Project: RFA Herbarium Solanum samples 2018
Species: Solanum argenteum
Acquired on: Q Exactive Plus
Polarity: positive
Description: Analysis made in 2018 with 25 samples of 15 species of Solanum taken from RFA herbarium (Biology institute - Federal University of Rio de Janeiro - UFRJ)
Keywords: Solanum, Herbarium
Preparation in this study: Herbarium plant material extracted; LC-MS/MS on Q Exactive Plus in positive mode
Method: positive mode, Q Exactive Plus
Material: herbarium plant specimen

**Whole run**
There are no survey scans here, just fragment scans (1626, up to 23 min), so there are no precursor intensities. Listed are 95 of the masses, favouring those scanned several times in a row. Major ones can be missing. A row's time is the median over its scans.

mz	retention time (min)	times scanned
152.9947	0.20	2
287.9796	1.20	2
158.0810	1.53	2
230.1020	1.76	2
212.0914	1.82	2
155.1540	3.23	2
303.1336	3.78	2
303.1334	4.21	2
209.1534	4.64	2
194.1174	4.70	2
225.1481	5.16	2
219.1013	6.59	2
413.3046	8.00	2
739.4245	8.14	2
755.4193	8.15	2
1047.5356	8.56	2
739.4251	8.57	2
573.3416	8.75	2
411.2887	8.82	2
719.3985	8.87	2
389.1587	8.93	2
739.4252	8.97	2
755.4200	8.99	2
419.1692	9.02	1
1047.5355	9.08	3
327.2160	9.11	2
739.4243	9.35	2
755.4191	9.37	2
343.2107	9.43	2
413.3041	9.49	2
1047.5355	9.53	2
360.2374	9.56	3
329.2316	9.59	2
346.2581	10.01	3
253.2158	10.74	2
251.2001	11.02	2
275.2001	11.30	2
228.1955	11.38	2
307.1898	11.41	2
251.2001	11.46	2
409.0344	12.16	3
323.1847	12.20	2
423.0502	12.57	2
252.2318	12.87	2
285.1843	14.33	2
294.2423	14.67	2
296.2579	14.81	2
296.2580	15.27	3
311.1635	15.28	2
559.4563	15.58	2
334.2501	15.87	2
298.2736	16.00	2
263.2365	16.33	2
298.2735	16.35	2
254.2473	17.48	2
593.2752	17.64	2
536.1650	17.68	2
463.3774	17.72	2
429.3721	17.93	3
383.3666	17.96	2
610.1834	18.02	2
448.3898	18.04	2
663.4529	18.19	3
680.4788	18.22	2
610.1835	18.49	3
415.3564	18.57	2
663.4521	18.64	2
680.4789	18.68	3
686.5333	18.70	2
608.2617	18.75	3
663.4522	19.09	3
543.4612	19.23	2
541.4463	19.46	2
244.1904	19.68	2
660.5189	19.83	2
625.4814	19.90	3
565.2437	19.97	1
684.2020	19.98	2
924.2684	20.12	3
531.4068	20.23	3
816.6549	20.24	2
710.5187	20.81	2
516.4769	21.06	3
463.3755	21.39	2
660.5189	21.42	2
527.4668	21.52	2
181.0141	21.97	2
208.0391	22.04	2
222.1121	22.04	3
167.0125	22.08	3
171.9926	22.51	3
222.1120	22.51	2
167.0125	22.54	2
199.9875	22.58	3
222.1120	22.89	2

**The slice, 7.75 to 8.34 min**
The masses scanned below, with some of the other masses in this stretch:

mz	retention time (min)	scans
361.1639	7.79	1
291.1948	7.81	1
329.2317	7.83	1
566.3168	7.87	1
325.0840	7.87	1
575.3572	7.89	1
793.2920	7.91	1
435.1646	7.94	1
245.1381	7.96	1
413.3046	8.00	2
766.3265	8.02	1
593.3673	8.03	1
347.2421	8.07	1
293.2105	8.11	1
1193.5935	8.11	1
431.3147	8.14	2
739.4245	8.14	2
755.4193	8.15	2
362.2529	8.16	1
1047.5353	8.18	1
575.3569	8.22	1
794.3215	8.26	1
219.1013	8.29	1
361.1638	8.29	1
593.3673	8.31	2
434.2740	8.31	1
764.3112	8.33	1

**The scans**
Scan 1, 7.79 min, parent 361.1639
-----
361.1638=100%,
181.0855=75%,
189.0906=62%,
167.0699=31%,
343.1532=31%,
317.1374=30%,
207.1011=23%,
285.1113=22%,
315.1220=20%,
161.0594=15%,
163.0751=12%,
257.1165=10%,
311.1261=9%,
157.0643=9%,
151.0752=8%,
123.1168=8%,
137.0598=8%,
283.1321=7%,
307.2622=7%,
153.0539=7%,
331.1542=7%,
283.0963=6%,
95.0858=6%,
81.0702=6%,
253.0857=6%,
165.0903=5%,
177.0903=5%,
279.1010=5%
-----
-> Composition C20H25O6+; not identified further.
Peaks:
361.1638 C20H25O6+ (precursor)
343.1532 C20H23O5+ loss of H2O
331.1542 C19H23O5+ loss of CH2O
317.1374 C18H21O5+ loss of C2H4O
315.1220 C18H19O5+ loss of C2H6O
285.1113 C17H17O4+ loss of C3H8O2
283.1321 C18H19O3+ loss of C2H6O3
283.0963 C17H15O4+
279.1010 C18H15O3+
257.1165 C16H17O3+ loss of C4H8O3
207.1011 C12H15O3+ loss of C8H10O3
189.0906 C12H13O2+ loss of C8H12O4
181.0855 C10H13O3+ loss of C10H12O3
177.0903 C11H13O2+ loss of C9H12O4
167.0699 C9H11O3+ loss of C11H14O3
165.0903 C10H13O2+ loss of C10H12O4
163.0751 C10H11O2+ loss of C10H14O4
161.0594 C10H9O2+
157.0643 C11H9O+
153.0539 C8H9O3+
151.0752 C9H11O2+
137.0598 C8H9O2+
123.1168 C9H15+
95.0858 C7H11+
81.0702 C6H9+

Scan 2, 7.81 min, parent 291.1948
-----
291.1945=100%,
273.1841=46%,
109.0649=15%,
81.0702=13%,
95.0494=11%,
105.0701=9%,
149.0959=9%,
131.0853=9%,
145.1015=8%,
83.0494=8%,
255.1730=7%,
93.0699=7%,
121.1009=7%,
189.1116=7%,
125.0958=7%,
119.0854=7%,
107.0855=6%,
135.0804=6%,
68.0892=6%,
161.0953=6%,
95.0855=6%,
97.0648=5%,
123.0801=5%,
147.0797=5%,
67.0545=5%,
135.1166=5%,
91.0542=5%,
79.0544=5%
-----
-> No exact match. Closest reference: FA 18:2;O3 ([M+H-2H2O]+ 293.2111), shifted by -2.0157 (-H2). Ion formula C18H27O3+. The formula is firmer than the structure.
Peaks:
291.1945 C18H27O3+ (precursor)
273.1841 C18H25O2+ loss of H2O
161.0953 C11H13O+ loss of C7H14O2
149.0959 C10H13O+ loss of C8H14O2
147.0797 C10H11O+ loss of C8H16O2
145.1015 C11H13+ loss of C7H14O3
135.1166 C10H15+ loss of C8H12O3
135.0804 C9H11O+ loss of C9H16O2
131.0853 C10H11+ loss of C8H16O3
125.0958 C8H13O+ loss of C10H14O2
123.0801 C8H11O+ loss of C10H16O2
121.1009 C9H13+ loss of C9H14O3
119.0854 C9H11+ loss of C9H16O3
109.0649 C7H9O+ loss of C11H18O2
107.0855 C8H11+ loss of C10H16O3
105.0701 C8H9+ loss of C10H18O3
97.0648 C6H9O+ loss of C12H18O2
95.0855 C7H11+ loss of C11H16O3
95.0494 C6H7O+ loss of C12H20O2
93.0699 C7H9+ loss of C11H18O3
91.0542 C7H7+
81.0702 C6H9+
79.0544 C6H7+
67.0545 C5H7+

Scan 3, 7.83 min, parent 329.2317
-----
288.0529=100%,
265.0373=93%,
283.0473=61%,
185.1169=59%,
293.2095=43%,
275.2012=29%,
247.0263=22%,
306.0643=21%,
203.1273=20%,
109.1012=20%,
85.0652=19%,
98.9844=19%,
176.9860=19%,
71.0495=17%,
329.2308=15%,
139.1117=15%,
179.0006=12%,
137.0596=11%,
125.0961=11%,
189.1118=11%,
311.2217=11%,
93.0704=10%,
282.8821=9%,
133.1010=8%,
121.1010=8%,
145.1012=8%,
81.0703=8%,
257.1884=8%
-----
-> Best ion formula, uncertain: C18H33O5+. This ion alone may not settle the call. Some main peaks are unassigned, so the spectrum may be mixed.

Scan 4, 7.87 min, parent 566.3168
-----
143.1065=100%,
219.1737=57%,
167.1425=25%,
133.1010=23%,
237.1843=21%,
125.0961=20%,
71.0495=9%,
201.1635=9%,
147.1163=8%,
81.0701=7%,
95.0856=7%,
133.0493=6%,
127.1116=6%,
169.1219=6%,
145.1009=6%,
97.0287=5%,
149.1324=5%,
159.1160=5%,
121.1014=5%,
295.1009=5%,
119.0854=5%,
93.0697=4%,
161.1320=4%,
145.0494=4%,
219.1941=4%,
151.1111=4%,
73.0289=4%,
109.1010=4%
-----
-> Ion C26H48NO12+, likely [M+NH4]+ of C26H44O12; structure open.
Peaks:
237.1843 C15H25O2+
219.1737 C15H23O+
201.1635 C15H21+
169.1219 C10H17O2+
167.1425 C11H19O+
161.1320 C12H17+
159.1160 C12H15+
151.1111 C10H15O+
149.1324 C11H17+
147.1163 C11H15+
145.1009 C11H13+
145.0494 C6H9O4+
143.1065 C8H15O2+
133.1010 C10H13+
133.0493 C5H9O4+
127.1116 C8H15O+
125.0961 C8H13O+
121.1014 C9H13+
119.0854 C9H11+
97.0287 C5H5O2+
95.0856 C7H11+
93.0697 C7H9+
81.0701 C6H9+
71.0495 C4H7O+

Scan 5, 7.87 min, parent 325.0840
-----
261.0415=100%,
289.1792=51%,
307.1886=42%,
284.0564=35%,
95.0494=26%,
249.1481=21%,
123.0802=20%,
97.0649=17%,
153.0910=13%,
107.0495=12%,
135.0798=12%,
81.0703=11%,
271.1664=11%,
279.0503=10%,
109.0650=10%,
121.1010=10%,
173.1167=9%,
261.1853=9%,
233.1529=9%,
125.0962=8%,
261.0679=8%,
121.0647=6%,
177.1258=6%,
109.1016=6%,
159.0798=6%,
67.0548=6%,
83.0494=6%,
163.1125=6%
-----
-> By mass alone: 153.0910 C9H13O2+, 125.0962 C8H13O+, 123.0802 C8H11O+, 121.1010 C9H13+, 121.0647 C8H9O+, 109.0650 C7H9O+, 107.0495 C7H7O+, 97.0649 C6H9O+, 95.0494 C6H7O+, 83.0494 C5H7O+. No formula scored well. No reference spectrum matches.

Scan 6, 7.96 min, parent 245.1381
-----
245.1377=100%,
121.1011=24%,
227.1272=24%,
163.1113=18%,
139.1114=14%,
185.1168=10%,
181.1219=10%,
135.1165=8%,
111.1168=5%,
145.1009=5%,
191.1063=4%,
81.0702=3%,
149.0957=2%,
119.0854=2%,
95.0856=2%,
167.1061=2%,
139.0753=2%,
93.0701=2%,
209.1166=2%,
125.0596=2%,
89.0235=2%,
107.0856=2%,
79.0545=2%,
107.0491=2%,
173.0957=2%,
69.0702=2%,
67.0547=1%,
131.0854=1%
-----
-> Ion C12H21O5+, likely [M+H]+ of C12H20O5; structure open.
Peaks:
245.1377 C12H21O5+ (precursor)
227.1272 C12H19O4+ loss of H2O
209.1166 C12H17O3+ loss of 2 H2O
191.1063 C12H15O2+ loss of 3 H2O
185.1168 C10H17O3+ loss of C2H4O2
181.1219 C11H17O2+ loss of CH2O2 + H2O
173.0957 C12H13O+
167.1061 C10H15O2+ loss of C2H6O3
163.1113 C11H15O+
149.0957 C10H13O+
145.1009 C11H13+
139.1114 C9H15O+ loss of C3H6O4
139.0753 C8H11O2+ loss of C4H10O3
135.1165 C10H15+ loss of C2H6O5
131.0854 C10H11+
125.0596 C7H9O2+ loss of C5H12O3
121.1011 C9H13+ loss of C3H8O5
119.0854 C9H11+
111.1168 C8H15+ loss of C4H6O5
107.0856 C8H11+ loss of C4H10O5
107.0491 C7H7O+
95.0856 C7H11+ loss of C5H10O5
93.0701 C7H9+ loss of C5H12O5
89.0235 C3H5O3+ loss of C9H16O2
81.0702 C6H9+ loss of C6H12O5
79.0545 C6H7+ loss of C6H14O5
69.0702 C5H9+ loss of C7H12O5
67.0547 C5H7+ loss of C7H14O5
Chance of each structure for C12H20O5 [M+H]+:
Pandangolide 1a, CC1CCCCCC(O)C(=O)C(O)CC(=O)O1 9%
6-[5-(carboxymethyl)oxolan-2-yl]hexanoic acid, O=C(O)CCCCCC1CCC(CC(=O)O)O1 5%
O=C(O)CCCCCCCC1OC(=O)CC1O 3%
other 83%

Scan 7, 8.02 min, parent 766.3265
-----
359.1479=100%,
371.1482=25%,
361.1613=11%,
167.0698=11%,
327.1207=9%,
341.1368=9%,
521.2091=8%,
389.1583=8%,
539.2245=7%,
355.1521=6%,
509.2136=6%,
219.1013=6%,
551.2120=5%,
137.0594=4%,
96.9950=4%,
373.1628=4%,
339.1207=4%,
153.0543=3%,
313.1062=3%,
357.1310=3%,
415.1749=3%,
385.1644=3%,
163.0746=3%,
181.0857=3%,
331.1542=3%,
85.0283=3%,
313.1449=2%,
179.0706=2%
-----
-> Ion C37H52NO16+, likely [M+NH4]+ of C37H48O16; structure open. Class: 2-arylbenzofuran flavonoids.
Peaks:
551.2120 C27H35O12+
389.1583 C21H25O7+
371.1482 C21H23O6+
359.1479 C20H23O6+
219.1013 C13H15O3+
167.0698 C9H11O3+
137.0594 C8H9O2+

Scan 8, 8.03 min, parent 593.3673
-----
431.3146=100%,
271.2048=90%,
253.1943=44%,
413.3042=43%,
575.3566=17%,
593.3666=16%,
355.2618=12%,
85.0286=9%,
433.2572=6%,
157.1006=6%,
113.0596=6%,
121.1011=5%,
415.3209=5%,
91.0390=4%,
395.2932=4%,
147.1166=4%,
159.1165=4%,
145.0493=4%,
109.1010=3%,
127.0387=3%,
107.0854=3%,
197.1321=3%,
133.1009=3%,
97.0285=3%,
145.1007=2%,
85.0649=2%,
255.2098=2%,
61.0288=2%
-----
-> Composition C33H53O9+; not identified further. Class: Steroids and steroid derivatives.
Peaks:
593.3666 C33H53O9+ (precursor)
575.3566 C33H51O8+ loss of H2O
433.2572 C25H37O6+ loss of C8H16O3
431.3146 C27H43O4+ loss of C6H10O5
415.3209 C27H43O3+ loss of C6H10O6
413.3042 C27H41O3+ loss of C6H12O6
395.2932 C27H39O2+ loss of C6H14O7
355.2618 C24H35O2+
271.2048 C19H27O+
253.1943 C19H25+
157.1006 C12H13+
147.1166 C11H15+
121.1011 C9H13+
113.0596 C6H9O2+
91.0390 C3H7O3+
85.0286 C4H5O2+

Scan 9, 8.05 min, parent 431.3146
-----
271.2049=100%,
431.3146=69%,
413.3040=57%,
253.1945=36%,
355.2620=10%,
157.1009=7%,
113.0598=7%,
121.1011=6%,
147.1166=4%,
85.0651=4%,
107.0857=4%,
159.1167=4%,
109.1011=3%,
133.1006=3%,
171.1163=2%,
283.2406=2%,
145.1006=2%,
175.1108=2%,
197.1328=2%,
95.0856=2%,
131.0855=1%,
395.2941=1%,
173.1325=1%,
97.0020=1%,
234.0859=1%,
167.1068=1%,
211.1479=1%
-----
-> Composition C27H43O4+; not identified further. Class: Steroids and steroid derivatives.
Peaks:
431.3146 C27H43O4+ (precursor)
413.3040 C27H41O3+ loss of H2O
355.2620 C24H35O2+ loss of C3H8O2
271.2049 C19H27O+ loss of C8H16O3
253.1945 C19H25+ loss of C8H18O4
157.1009 C12H13+
147.1166 C11H15+
121.1011 C9H13+
113.0598 C6H9O2+
85.0651 C5H9O+

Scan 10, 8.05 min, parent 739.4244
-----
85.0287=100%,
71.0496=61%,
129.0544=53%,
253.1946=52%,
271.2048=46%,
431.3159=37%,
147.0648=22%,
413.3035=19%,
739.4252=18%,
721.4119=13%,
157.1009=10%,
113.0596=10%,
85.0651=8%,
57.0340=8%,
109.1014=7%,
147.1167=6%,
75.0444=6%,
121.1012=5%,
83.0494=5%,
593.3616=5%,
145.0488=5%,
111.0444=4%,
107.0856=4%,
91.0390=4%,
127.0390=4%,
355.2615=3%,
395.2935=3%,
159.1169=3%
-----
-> [M+H]+ of C39H62O13; a weak lead is CC1OC(OC2C(OC3CCC4(C)C(=CCC5C4CCC4(C)C5CC5OC6(CCC(CO)CO6)C(C)C54)C3)OC(CO)C(O)C2O)C(O)C(O)C1O or something close to it. Class: Steroids and steroid derivatives.
Peaks:
739.4252 C39H63O13+ (precursor)
431.3159 C27H43O4+
413.3035 C27H41O3+
271.2048 C19H27O+
253.1946 C19H25+
157.1009 C12H13+
147.1167 C11H15+
147.0648 C6H11O4+
145.0488 C6H9O4+
129.0544 C6H9O3+
121.1012 C9H13+
113.0596 C6H9O2+
111.0444 C6H7O2+
109.1014 C8H13+
107.0856 C8H11+
85.0651 C5H9O+
85.0287 C4H5O2+
83.0494 C5H7O+
75.0444 C3H7O2+
71.0496 C4H7O+
57.0340 C3H5O+

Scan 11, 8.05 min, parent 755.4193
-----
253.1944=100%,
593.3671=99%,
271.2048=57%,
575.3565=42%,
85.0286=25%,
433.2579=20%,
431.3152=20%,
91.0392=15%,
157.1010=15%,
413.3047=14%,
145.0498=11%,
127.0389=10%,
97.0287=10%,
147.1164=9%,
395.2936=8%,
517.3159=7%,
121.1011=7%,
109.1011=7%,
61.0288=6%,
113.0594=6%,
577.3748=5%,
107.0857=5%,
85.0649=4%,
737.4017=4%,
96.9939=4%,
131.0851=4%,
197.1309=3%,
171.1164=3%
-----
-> [M+H]+ of C39H62O14; a weak lead is CC1C2C(CC3C4CC=C5CC(OC6OC(CO)C(O)C(O)C6O)CCC5(C)C4CCC32C)OC12CCC(C)(COC1OC(CO)C(O)C(O)C1O)O2 or something close to it. Class: Steroids and steroid derivatives.
Peaks:
593.3671 C33H53O9+ loss of C6H10O5
575.3565 C33H51O8+ loss of C6H12O6
517.3159 C30H45O7+
433.2579 C25H37O6+
431.3152 C27H43O4+
413.3047 C27H41O3+
395.2936 C27H39O2+
271.2048 C19H27O+
253.1944 C19H25+
157.1010 C12H13+
147.1164 C11H15+
145.0498 C6H9O4+
127.0389 C6H7O3+
121.1011 C9H13+
113.0594 C6H9O2+
109.1011 C8H13+
107.0857 C8H11+
97.0287 C5H5O2+
91.0392 C3H7O3+
85.0649 C5H9O+
85.0286 C4H5O2+
61.0288 C2H5O2+
Chance of each structure for C39H62O14 [M+H]+:
CC1C2C(CC3C4CC=C5CC(OC6OC(CO)C(O)C(O)C6O)CCC5(C)C4CCC32C)OC12CCC(C)(COC1OC(CO)C(O)C(O)C1O)O2 13%
other 87%

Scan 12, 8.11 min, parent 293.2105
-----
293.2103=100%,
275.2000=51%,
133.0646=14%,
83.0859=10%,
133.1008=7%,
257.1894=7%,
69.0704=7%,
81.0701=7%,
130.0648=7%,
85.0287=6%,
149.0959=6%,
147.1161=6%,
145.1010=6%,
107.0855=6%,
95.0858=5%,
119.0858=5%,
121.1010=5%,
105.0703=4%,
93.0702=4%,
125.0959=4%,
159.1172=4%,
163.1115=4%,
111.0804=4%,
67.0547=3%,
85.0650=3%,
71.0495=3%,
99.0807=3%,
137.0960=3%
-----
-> Composition C18H29O3+; not identified further. Class: Fatty Acyls.
Peaks:
293.2103 C18H29O3+ (precursor)
275.2000 C18H27O2+ loss of H2O
257.1894 C18H25O+ loss of 2 H2O
163.1115 C11H15O+ loss of C7H14O2
159.1172 C12H15+ loss of C6H14O3
149.0959 C10H13O+ loss of C8H16O2
147.1161 C11H15+ loss of C7H14O3
145.1010 C11H13+ loss of C7H16O3
137.0960 C9H13O+ loss of C9H16O2
133.1008 C10H13+ loss of C8H16O3
133.0646 C9H9O+ loss of C9H20O2
125.0959 C8H13O+ loss of C10H16O2
121.1010 C9H13+ loss of C9H16O3
119.0858 C9H11+ loss of C9H18O3
111.0804 C7H11O+ loss of C11H18O2
107.0855 C8H11+ loss of C10H18O3
105.0703 C8H9+ loss of C10H20O3
99.0807 C6H11O+ loss of C12H18O2
95.0858 C7H11+ loss of C11H18O3
93.0702 C7H9+
85.0650 C5H9O+
85.0287 C4H5O2+
83.0859 C6H11+
81.0701 C6H9+
71.0495 C4H7O+
69.0704 C5H9+
67.0547 C5H7+

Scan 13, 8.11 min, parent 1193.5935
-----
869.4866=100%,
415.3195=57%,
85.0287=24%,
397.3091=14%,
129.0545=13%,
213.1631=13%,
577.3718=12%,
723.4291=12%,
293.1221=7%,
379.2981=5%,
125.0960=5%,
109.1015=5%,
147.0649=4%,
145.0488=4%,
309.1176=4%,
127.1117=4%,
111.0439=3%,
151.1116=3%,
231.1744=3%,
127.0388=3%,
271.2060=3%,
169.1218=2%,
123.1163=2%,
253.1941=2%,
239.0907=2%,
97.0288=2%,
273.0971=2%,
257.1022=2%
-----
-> [M+H-H2O]+ of C57H94O27; a weak lead is CC(CCC1(O)OC2CC3C4CC=C5CC(OC6OC(CO)C(OC7OC(C)C(O)C(O)C7O)C(O)C6OC6OC(C)C(O)C(O)C6OC6OC(CO)C(O)C(O)C6O)CCC5(C)C4CCC3(C)C2C1C)COC1OC(CO)C(O)C(O)C1O or something close to it. Class: Steroids and steroid derivatives.
Peaks:
869.4866 C45H73O16+
723.4291 C39H63O12+
415.3195 C27H43O3+
397.3091 C27H41O2+
379.2981 C27H39O+
309.1176 C12H21O9+
293.1221 C12H21O8+
213.1631 C16H21+
147.0649 C6H11O4+
145.0488 C6H9O4+
129.0545 C6H9O3+
125.0960 C8H13O+
109.1015 C8H13+
85.0287 C4H5O2+

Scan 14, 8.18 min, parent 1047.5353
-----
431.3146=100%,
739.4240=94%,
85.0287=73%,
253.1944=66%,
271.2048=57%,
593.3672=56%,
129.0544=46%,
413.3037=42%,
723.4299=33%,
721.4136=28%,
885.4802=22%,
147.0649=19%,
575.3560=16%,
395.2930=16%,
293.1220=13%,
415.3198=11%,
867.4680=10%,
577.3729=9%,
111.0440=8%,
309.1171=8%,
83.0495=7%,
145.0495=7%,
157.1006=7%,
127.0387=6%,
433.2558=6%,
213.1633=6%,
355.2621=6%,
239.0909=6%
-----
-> [M+H-H2O]+ of C51H84O23; probably Protogracillin, CC(CCC1(O)OC2CC3C4CC=C5CC(OC6OC(CO)C(O)C(OC7OC(CO)C(O)C(O)C7O)C6OC6OC(C)C(O)C(O)C6O)CCC5(C)C4CCC3(C)C2C1C)COC1OC(CO)C(O)C(O)C1O or a near isomer. Class: Steroids and steroid derivatives.
Peaks:
739.4240 C39H63O13+
723.4299 C39H63O12+
721.4136 C39H61O12+
593.3672 C33H53O9+
577.3729 C33H53O8+
431.3146 C27H43O4+
415.3198 C27H43O3+
413.3037 C27H41O3+
395.2930 C27H39O2+
355.2621 C24H35O2+
309.1171 C12H21O9+
293.1220 C12H21O8+
271.2048 C19H27O+
253.1944 C19H25+
239.0909 C12H15O5+
213.1633 C16H21+
157.1006 C12H13+
147.0649 C6H11O4+
145.0495 C6H9O4+
129.0544 C6H9O3+
127.0387 C6H7O3+
111.0440 C6H7O2+
85.0287 C4H5O2+
83.0495 C5H7O+

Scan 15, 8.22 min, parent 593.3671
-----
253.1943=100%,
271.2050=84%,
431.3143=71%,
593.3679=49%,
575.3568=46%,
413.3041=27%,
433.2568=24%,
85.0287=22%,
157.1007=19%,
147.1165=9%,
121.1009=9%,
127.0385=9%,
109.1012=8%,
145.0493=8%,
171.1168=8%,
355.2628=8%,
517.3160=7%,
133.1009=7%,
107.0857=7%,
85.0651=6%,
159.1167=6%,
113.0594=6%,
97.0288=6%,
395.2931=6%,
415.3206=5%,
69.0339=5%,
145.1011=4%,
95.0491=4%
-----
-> Composition C33H53O9+; not identified further. Class: Steroids and steroid derivatives.
Peaks:
593.3679 C33H53O9+ (precursor)
575.3568 C33H51O8+ loss of H2O
517.3160 C30H45O7+ loss of C3H8O2
433.2568 C25H37O6+ loss of C8H16O3
431.3143 C27H43O4+ loss of C6H10O5
415.3206 C27H43O3+ loss of C6H10O6
413.3041 C27H41O3+ loss of C6H12O6
395.2931 C27H39O2+ loss of C6H14O7
355.2628 C24H35O2+
271.2050 C19H27O+
253.1943 C19H25+
171.1168 C13H15+
159.1167 C12H15+
157.1007 C12H13+
147.1165 C11H15+
145.1011 C11H13+
145.0493 C6H9O4+
133.1009 C10H13+
127.0385 C6H7O3+
121.1009 C9H13+
113.0594 C6H9O2+
109.1012 C8H13+
107.0857 C8H11+
97.0288 C5H5O2+
95.0491 C6H7O+
85.0651 C5H9O+
85.0287 C4H5O2+
69.0339 C4H5O+

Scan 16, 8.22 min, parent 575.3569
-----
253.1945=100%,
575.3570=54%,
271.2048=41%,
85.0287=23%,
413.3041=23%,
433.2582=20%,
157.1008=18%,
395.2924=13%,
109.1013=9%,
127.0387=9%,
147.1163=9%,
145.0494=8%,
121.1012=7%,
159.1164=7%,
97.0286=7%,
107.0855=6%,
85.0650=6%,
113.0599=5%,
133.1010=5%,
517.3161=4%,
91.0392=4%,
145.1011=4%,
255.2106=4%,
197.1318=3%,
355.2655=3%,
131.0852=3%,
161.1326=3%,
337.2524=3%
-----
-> [M+H-H2O]+ of C33H52O9; a weak lead is CC1C2C(CC3C4CC=C5CC(OC6OC(CO)C(O)C(O)C6O)CCC5(C)C4CCC32C)OC12CCC(CO)CO2 or something close to it.
Peaks:
575.3570 C33H51O8+ (precursor)
517.3161 C30H45O7+ loss of C3H6O
433.2582 C25H37O6+ loss of C8H14O2
413.3041 C27H41O3+ loss of C6H10O5
271.2048 C19H27O+
253.1945 C19H25+
159.1164 C12H15+
157.1008 C12H13+
147.1163 C11H15+
145.0494 C6H9O4+
133.1010 C10H13+
127.0387 C6H7O3+
121.1012 C9H13+
113.0599 C6H9O2+
109.1013 C8H13+
107.0855 C8H11+
97.0286 C5H5O2+
91.0392 C3H7O3+
85.0650 C5H9O+
85.0287 C4H5O2+

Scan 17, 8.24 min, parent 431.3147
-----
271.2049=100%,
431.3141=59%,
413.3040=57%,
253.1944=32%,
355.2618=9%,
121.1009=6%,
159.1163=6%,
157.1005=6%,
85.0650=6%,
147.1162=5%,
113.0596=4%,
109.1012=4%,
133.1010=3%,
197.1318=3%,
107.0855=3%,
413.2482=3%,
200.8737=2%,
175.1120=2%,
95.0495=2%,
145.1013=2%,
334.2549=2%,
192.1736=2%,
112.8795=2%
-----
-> Composition C27H43O4+; not identified further. Class: Steroids and steroid derivatives.
Peaks:
431.3141 C27H43O4+ (precursor)
413.3040 C27H41O3+ loss of H2O
355.2618 C24H35O2+ loss of C3H8O2
271.2049 C19H27O+ loss of C8H16O3
253.1944 C19H25+ loss of C8H18O4
159.1163 C12H15+
157.1005 C12H13+
147.1162 C11H15+
121.1009 C9H13+
113.0596 C6H9O2+
85.0650 C5H9O+

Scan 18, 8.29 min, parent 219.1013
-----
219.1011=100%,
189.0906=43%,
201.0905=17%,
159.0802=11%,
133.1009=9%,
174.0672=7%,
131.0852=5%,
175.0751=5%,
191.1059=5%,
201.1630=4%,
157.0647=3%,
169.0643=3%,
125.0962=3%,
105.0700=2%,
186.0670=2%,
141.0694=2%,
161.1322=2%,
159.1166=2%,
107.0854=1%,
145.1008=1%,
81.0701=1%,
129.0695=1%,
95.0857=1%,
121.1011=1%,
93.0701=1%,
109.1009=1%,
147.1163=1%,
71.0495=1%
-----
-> Composition C13H15O3+; not identified further.
Peaks:
219.1011 C13H15O3+ (precursor)
201.0905 C13H13O2+ loss of H2O
191.1059 C12H15O2+ loss of CO
189.0906 C12H13O2+ loss of CH2O
175.0751 C11H11O2+ loss of C2H4O
174.0672 C11H10O2+•
169.0643 C12H9O+
159.0802 C11H11O+ loss of C2H4O2
157.0647 C11H9O+ loss of C2H6O2
141.0694 C11H9+ loss of C2H6O3
133.1009 C10H13+ loss of C3H2O3
131.0852 C10H11+ loss of C3H4O3
105.0700 C8H9+ loss of C5H6O3

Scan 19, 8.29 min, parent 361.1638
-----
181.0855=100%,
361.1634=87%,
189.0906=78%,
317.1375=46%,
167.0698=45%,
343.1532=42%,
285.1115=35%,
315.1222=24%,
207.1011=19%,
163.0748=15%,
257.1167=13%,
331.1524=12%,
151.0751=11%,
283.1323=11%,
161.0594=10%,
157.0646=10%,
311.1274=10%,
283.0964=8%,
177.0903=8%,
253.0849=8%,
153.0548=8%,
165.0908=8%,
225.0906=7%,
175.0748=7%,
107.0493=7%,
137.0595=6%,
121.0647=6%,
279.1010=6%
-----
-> Composition C20H25O6+; not identified further.
Peaks:
361.1634 C20H25O6+ (precursor)
343.1532 C20H23O5+ loss of H2O
317.1375 C18H21O5+ loss of C2H4O
315.1222 C18H19O5+ loss of C2H6O
311.1274 C19H19O4+
285.1115 C17H17O4+ loss of C3H8O2
283.1323 C18H19O3+ loss of C2H6O3
283.0964 C17H15O4+
279.1010 C18H15O3+
257.1167 C16H17O3+ loss of C4H8O3
225.0906 C15H13O2+ loss of C5H12O4
207.1011 C12H15O3+ loss of C8H10O3
189.0906 C12H13O2+ loss of C8H12O4
181.0855 C10H13O3+ loss of C10H12O3
177.0903 C11H13O2+ loss of C9H12O4
175.0748 C11H11O2+ loss of C9H14O4
167.0698 C9H11O3+ loss of C11H14O3
165.0908 C10H13O2+ loss of C10H12O4
163.0748 C10H11O2+ loss of C10H14O4
161.0594 C10H9O2+
157.0646 C11H9O+
153.0548 C8H9O3+
151.0751 C9H11O2+
137.0595 C8H9O2+
121.0647 C8H9O+
107.0493 C7H7O+

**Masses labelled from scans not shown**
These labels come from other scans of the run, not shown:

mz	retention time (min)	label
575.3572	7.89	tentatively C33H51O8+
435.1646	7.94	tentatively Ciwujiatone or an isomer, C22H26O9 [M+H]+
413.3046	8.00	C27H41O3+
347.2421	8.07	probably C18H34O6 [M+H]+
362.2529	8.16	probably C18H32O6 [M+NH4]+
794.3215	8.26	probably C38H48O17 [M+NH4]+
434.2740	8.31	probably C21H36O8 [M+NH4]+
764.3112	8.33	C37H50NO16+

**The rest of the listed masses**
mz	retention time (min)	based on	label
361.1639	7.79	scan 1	C20H25O6+
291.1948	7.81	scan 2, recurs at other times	C18H27O3+ (perhaps background, or a peak's tail)
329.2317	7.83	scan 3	tentatively C18H33O5+ (the spectrum may be mixed)
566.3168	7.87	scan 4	probably C26H44O12 [M+NH4]+
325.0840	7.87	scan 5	no label
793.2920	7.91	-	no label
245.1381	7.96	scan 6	probably C12H20O5 [M+H]+
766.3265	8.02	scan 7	probably C37H48O16 [M+NH4]+
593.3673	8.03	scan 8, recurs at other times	C33H53O9+ (perhaps background, or a peak's tail)
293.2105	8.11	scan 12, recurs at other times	C18H29O3+ (perhaps background, or a peak's tail)
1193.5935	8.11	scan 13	tentatively CC(CCC1(O)OC2CC3C4CC=C5CC(OC6OC(CO)C(OC7OC(C)C(O)C(O)C7O)C(O)C6OC6OC(C)C(O)C(O)C6OC6OC(CO)C(O)C(O)C6O)CCC5(C)C4CCC3(C)C2C1C)COC1OC(CO)C(O)C(O)C1O or an isomer, C57H94O27 [M+H-H2O]+
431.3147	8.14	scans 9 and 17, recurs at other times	C27H43O4+ (perhaps background, or a peak's tail)
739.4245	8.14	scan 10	tentatively CC1OC(OC2C(OC3CCC4(C)C(=CCC5C4CCC4(C)C5CC5OC6(CCC(CO)CO6)C(C)C54)C3)OC(CO)C(O)C2O)C(O)C(O)C1O or an isomer, C39H62O13 [M+H]+
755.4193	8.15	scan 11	tentatively CC1C2C(CC3C4CC=C5CC(OC6OC(CO)C(O)C(O)C6O)CCC5(C)C4CCC32C)OC12CCC(C)(COC1OC(CO)C(O)C(O)C1O)O2 or an isomer, C39H62O14 [M+H]+
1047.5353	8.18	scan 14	likely Protogracillin or an isomer, C51H84O23 [M+H-H2O]+
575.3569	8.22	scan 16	tentatively CC1C2C(CC3C4CC=C5CC(OC6OC(CO)C(O)C(O)C6O)CCC5(C)C4CCC32C)OC12CCC(CO)CO2 or an isomer, C33H52O9 [M+H-H2O]+
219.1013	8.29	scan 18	C13H15O3+
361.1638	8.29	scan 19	C20H25O6+
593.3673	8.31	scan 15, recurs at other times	C33H53O9+ (perhaps background, or a peak's tail)